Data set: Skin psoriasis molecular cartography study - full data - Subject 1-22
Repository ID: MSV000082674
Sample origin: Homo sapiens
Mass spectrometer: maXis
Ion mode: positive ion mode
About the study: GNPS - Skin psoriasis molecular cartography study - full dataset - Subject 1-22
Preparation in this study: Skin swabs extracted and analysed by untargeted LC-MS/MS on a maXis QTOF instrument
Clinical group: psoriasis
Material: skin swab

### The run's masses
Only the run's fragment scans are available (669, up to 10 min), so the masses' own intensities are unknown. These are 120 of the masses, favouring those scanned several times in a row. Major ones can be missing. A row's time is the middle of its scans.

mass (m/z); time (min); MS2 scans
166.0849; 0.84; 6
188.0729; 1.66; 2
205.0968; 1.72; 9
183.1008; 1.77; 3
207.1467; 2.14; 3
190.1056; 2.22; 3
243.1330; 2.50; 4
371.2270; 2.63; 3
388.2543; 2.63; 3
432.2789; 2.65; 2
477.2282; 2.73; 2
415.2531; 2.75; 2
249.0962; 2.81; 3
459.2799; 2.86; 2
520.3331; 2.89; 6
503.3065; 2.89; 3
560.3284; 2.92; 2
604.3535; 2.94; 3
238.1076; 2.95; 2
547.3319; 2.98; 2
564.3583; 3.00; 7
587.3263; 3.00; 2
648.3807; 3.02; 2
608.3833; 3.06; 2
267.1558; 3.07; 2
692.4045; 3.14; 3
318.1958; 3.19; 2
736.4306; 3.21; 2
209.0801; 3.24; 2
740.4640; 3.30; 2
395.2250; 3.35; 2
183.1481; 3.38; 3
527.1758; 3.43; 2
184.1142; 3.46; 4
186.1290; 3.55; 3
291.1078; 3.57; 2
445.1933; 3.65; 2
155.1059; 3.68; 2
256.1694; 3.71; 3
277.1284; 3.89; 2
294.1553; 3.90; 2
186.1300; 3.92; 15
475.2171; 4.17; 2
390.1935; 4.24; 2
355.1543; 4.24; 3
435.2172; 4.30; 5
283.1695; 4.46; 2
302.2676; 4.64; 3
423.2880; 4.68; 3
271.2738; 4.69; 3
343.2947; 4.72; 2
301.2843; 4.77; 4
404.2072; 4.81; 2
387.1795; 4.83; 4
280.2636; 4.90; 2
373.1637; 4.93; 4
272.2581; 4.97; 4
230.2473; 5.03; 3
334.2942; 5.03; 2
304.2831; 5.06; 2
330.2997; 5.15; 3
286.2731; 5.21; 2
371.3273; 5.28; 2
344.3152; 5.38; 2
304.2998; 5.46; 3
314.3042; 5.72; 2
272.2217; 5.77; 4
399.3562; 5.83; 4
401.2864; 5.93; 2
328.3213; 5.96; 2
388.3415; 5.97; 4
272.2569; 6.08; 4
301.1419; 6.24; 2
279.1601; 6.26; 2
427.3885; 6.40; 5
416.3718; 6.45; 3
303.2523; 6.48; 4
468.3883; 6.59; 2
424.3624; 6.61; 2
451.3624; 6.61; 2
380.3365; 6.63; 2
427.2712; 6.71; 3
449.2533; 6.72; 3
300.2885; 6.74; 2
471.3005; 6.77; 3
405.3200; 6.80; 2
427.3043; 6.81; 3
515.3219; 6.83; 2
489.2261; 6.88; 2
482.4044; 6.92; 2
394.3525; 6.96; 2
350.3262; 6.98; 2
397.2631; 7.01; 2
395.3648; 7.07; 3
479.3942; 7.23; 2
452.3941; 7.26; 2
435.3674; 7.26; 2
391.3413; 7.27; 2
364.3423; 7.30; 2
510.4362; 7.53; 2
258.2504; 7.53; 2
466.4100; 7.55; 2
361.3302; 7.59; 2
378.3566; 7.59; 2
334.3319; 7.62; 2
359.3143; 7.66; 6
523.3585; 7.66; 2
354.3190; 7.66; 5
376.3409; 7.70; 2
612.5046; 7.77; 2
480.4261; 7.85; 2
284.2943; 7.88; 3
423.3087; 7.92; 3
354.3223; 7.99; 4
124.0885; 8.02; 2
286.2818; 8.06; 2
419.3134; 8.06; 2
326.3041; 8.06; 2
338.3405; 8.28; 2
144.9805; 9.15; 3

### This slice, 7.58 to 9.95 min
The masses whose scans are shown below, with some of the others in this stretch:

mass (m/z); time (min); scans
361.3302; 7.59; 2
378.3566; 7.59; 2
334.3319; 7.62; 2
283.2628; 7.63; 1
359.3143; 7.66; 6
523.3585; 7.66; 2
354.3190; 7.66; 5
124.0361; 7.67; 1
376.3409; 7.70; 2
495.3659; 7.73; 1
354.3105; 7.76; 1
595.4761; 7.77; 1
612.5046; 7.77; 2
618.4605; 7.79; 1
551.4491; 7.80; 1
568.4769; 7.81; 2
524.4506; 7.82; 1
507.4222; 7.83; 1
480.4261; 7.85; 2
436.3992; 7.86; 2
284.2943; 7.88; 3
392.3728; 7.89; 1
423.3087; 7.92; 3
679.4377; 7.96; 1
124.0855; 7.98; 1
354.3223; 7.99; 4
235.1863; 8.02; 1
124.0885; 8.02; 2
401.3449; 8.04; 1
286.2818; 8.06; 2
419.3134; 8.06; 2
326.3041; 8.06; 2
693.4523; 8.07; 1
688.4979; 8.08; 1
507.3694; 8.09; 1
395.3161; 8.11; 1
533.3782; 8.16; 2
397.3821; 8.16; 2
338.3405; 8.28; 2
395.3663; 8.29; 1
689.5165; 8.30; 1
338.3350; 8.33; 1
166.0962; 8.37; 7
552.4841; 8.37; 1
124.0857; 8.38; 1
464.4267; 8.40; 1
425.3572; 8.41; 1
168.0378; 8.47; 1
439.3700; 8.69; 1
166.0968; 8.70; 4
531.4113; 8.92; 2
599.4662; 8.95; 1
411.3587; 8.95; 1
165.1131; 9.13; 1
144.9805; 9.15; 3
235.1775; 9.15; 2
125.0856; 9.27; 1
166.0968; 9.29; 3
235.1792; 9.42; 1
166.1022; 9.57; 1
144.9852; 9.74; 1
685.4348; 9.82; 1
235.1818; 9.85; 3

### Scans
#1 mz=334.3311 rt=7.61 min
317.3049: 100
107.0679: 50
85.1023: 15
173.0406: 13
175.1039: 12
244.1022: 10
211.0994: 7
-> Tentative composition C19H44NO3+. Confidence 0.67.
Peak formulas, by exact mass: 317.3049 C19H41O3+ | 85.1023 C6H13+

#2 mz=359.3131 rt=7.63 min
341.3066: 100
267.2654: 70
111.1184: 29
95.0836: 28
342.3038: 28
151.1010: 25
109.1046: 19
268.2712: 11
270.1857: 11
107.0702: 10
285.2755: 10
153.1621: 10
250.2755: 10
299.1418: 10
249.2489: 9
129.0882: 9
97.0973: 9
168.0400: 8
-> The ion is C21H43O4+. A better scan would help confirm this. Much of the strong signal is not assigned to this ion.

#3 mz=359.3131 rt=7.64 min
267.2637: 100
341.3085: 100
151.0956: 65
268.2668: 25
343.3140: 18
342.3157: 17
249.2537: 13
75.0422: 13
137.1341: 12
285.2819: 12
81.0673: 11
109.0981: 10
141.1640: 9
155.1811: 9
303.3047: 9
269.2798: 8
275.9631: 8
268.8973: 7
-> Tentative composition C21H43O4+. Much of the strong signal is not assigned to this ion.

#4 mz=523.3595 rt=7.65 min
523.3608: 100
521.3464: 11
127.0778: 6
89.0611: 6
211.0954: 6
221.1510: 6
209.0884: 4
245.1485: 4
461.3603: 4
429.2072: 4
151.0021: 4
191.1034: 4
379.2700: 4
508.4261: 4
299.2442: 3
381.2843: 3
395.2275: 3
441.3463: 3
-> The ion is C28H52NaO7+. A better scan would help confirm this.

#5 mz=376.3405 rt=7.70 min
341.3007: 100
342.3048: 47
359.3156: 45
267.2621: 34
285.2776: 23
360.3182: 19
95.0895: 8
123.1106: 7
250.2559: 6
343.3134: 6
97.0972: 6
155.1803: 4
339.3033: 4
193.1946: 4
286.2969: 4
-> The ion is C21H46NO4+. A better scan would help confirm this.

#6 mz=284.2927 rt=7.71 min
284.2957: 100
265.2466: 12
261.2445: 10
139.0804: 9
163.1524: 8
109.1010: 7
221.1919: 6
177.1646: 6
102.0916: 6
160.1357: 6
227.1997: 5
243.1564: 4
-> Tentative composition C18H38NO+. A better scan would help confirm this.

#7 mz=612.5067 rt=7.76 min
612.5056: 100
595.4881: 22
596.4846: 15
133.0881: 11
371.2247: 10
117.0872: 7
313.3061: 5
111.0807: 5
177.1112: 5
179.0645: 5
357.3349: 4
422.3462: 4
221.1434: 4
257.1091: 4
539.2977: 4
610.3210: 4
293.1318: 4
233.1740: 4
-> Tentative composition C32H70NO9+. A better scan would help confirm this.

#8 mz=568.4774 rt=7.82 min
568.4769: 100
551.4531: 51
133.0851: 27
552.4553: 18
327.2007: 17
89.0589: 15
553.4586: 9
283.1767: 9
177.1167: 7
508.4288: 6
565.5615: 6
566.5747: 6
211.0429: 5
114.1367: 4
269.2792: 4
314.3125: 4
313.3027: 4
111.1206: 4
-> Tentatively CCCCCCCCCCCCCCCCOCCOCCOCCOCCOCCOCCOCCO or a related isomer (C30H62O8, [M+NH4]+). Confidence 0.52. Likely class: Organooxygen compounds.
Peak formulas, by exact mass: 568.4769 C30H66NO8+ precursor | 551.4531 C30H63O8+ | 327.2007 C14H31O8+ | 283.1767 C12H27O7+

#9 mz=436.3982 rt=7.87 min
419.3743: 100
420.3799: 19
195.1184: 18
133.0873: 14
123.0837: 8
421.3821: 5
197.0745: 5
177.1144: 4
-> Tentative composition C24H54NO5+. This ion alone may not settle the call. Confidence 0.83.
Peak formulas, by exact mass: 419.3743 C24H51O5+

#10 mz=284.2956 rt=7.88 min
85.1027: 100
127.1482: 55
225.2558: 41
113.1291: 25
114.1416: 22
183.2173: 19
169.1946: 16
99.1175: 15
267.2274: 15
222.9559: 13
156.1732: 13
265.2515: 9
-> The ion is C18H38NO+. A better scan would help confirm this.

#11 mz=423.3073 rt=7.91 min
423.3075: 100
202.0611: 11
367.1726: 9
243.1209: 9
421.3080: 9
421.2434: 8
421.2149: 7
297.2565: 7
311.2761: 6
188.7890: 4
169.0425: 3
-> Tentative composition C23H44NaO5+. This ion alone may not settle the call.

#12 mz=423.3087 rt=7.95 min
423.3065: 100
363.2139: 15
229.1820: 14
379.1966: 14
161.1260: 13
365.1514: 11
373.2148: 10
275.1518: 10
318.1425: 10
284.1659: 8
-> The ion is C23H44NaO5+. This ion alone may not settle the call.

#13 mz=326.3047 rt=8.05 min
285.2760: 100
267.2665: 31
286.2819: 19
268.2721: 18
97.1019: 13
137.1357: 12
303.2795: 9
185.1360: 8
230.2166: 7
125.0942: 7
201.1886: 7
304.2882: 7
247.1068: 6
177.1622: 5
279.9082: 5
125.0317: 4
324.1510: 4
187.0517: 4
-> The ion is C20H40NO2+. A better scan would help confirm this.

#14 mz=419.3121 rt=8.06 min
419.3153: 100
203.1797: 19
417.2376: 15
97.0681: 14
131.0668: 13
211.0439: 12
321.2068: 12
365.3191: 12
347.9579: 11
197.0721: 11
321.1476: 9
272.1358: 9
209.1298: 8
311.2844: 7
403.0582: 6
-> Tentative composition C26H43O4+. A better scan would help confirm this.

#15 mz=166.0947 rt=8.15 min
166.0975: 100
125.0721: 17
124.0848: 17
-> Tentative composition C8H12N3O+. Confidence 0.89.
Peak formulas, by exact mass: 166.0975 C8H12N3O+ precursor | 125.0721 C6H9N2O+

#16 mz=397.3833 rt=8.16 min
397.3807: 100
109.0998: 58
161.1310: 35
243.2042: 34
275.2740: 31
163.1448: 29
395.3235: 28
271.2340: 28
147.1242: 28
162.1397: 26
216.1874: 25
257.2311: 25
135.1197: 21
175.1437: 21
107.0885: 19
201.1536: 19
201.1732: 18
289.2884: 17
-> Tentative composition C29H49+. Much of the strong signal is not assigned to this ion.

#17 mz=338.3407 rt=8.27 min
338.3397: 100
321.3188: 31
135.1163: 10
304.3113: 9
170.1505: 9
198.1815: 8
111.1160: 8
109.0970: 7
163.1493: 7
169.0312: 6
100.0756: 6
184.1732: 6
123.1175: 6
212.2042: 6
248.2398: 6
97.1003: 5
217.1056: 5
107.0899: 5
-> The ion is C22H44NO+.

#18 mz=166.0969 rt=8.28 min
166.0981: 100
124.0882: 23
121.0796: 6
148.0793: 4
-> Likely formula C8H11N3O ([M+H]+, ion C8H12N3O+).

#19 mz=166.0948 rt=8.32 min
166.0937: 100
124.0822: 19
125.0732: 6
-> Tentative composition C6H13N3NaO+. A better scan would help confirm this.

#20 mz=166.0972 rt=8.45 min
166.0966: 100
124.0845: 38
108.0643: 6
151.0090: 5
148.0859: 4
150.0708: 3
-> Tentative composition C8H12N3O+. A better scan would help confirm this.

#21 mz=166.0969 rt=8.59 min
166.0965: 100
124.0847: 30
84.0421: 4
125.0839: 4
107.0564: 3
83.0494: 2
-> The ion is C8H12N3O+. A better scan would help confirm this.

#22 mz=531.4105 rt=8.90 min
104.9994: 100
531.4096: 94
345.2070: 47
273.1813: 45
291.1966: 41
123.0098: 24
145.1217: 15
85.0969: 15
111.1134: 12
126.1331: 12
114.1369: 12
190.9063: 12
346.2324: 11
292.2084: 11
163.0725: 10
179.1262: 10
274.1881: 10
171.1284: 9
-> The ion is C30H59O5S+. Confidence 0.91. Likely class: Carboxylic acids and derivatives.
Structure candidates for C30H58O5S [M+H]+, most likely first: Didodecyl 3,3'-sulphinylbispropionate, CCCCCCCCCCCCOC(=O)CC[S+]([O-])CCC(=O)OCCCCCCCCCCCC, p=0.14 | CCCCCCCCCCCCOC(=O)CCSCCC(=O)OCCCCCCC(O)CCCCC, p=0.10 | other, p=0.76
Peak formulas, by exact mass: 531.4096 C30H59O5S+ precursor | 345.2070 C18H33O4S+ | 179.1262 C8H19O4+ | 145.1217 C8H17O2+ | 123.0098 C3H7O3S+ | 104.9994 C3H5O2S+

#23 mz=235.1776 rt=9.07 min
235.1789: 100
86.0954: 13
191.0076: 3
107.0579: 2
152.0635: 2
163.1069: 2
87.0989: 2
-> By mass alone: 163.1069 C6H15N2O3+, 86.0954 C5H12N+. Often a marker: 86.0954 (leucine or isoleucine immonium); isomers are possible.

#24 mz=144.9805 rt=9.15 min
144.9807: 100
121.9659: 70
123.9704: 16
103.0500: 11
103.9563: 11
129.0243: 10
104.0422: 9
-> Tentative composition C2H7ClO3P+. A better scan would help confirm this. Much of the strong signal is not assigned to this ion.

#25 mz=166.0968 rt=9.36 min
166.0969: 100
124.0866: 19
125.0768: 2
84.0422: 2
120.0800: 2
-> Likely formula C8H11N3O ([M+H]+, ion C8H12N3O+). Confidence 0.89.
Peak formulas, by exact mass: 166.0969 C8H12N3O+ precursor | 124.0866 C6H10N3+

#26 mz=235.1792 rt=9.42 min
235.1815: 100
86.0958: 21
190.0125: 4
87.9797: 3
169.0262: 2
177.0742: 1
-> Likely formula C14H22N2O ([M+H]+, ion C14H23N2O+). Confidence 0.83.
Peak formulas, by exact mass: 235.1815 C14H23N2O+ precursor | 86.0958 C5H12N+

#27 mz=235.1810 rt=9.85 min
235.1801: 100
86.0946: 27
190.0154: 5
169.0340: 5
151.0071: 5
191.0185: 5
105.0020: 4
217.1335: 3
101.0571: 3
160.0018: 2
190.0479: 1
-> Tentative composition C14H23N2O+.

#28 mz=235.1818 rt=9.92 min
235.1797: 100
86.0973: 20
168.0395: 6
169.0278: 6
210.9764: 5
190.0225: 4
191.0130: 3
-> Tentative composition C14H23N2O+. A better scan would help confirm this.

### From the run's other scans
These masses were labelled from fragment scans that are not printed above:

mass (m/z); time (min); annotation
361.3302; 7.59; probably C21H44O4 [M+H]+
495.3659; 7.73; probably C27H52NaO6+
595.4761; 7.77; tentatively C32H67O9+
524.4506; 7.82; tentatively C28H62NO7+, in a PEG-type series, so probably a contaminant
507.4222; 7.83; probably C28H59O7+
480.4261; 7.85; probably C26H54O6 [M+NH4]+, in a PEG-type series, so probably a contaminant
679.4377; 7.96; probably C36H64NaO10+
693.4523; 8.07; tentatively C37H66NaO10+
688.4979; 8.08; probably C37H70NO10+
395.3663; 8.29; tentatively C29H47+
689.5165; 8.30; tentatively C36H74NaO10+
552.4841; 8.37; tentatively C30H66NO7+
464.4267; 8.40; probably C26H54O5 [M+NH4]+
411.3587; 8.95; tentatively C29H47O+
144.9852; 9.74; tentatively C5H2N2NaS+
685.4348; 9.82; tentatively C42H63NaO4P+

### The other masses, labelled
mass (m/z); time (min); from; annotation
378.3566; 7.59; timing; probably [M+NH4]+ of the molecule that gives 361.3302 (C21H44O4)
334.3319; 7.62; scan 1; tentatively C19H44NO3+
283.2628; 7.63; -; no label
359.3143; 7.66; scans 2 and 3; probably C21H43O4+ (the spectrum may be mixed)
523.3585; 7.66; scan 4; probably C28H52NaO7+
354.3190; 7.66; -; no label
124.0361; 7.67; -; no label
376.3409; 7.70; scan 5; probably C21H46NO4+
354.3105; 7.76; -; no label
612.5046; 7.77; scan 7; tentatively C32H70NO9+, in a PEG-type series, so probably a contaminant
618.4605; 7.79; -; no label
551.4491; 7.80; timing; probably [M+H]+ of the molecule that gives 568.4769 (tentatively CCCCCCCCCCCCCCCCOCCOCCOCCOCCOCCOCCOCCO or an isomer), usually a lab contaminant
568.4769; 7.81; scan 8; tentatively CCCCCCCCCCCCCCCCOCCOCCOCCOCCOCCOCCOCCO or an isomer, C30H62O8 [M+NH4]+, usually a lab contaminant
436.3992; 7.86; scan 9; tentatively C24H54NO5+, in a PEG-type series, so probably a contaminant
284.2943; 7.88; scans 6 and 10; tentatively C18H38NO+
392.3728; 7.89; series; likely an ethoxylated polymer, one of a series 44.026 Da apart in neutral mass
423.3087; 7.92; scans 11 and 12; tentatively C23H44NaO5+
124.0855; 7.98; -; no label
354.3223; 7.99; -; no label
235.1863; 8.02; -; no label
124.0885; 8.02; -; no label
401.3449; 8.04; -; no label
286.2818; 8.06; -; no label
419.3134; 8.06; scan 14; tentatively C26H43O4+
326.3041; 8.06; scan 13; probably C20H40NO2+
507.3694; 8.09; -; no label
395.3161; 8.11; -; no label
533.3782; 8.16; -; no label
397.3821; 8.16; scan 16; tentatively C29H49+ (the spectrum may be mixed)
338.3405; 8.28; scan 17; probably C22H44NO+
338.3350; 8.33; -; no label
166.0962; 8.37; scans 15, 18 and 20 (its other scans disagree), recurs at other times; probably C8H11N3O [M+H]+ (perhaps background, or a peak's tail)
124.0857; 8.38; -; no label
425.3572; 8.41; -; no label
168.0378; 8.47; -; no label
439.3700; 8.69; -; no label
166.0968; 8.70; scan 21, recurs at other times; probably C8H12N3O+ (perhaps background, or a peak's tail)
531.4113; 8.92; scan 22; C30H59O5S+
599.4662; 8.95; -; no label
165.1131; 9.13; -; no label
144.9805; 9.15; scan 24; tentatively C2H7ClO3P+ (the spectrum may be mixed)
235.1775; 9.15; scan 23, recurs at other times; no label (perhaps background, or a peak's tail)
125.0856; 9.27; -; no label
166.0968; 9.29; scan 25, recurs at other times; probably C8H11N3O [M+H]+ (perhaps background, or a peak's tail)
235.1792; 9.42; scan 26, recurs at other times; probably C14H22N2O [M+H]+ (perhaps background, or a peak's tail)
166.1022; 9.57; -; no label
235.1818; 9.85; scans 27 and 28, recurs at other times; tentatively C14H23N2O+ (perhaps background, or a peak's tail)

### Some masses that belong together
- At 7.59 min, 2 masses probably come from one molecule, C21H44O4: 361.3302 [M+H]+ and 378.3566 [M+NH4]+.
- At 7.81 min, 2 masses probably come from one molecule, tentatively CCCCCCCCCCCCCCCCOCCOCCOCCOCCOCCOCCOCCO or an isomer (C30H62O8), usually a lab contaminant: 568.4769 [M+NH4]+ and 551.4491 [M+H]+.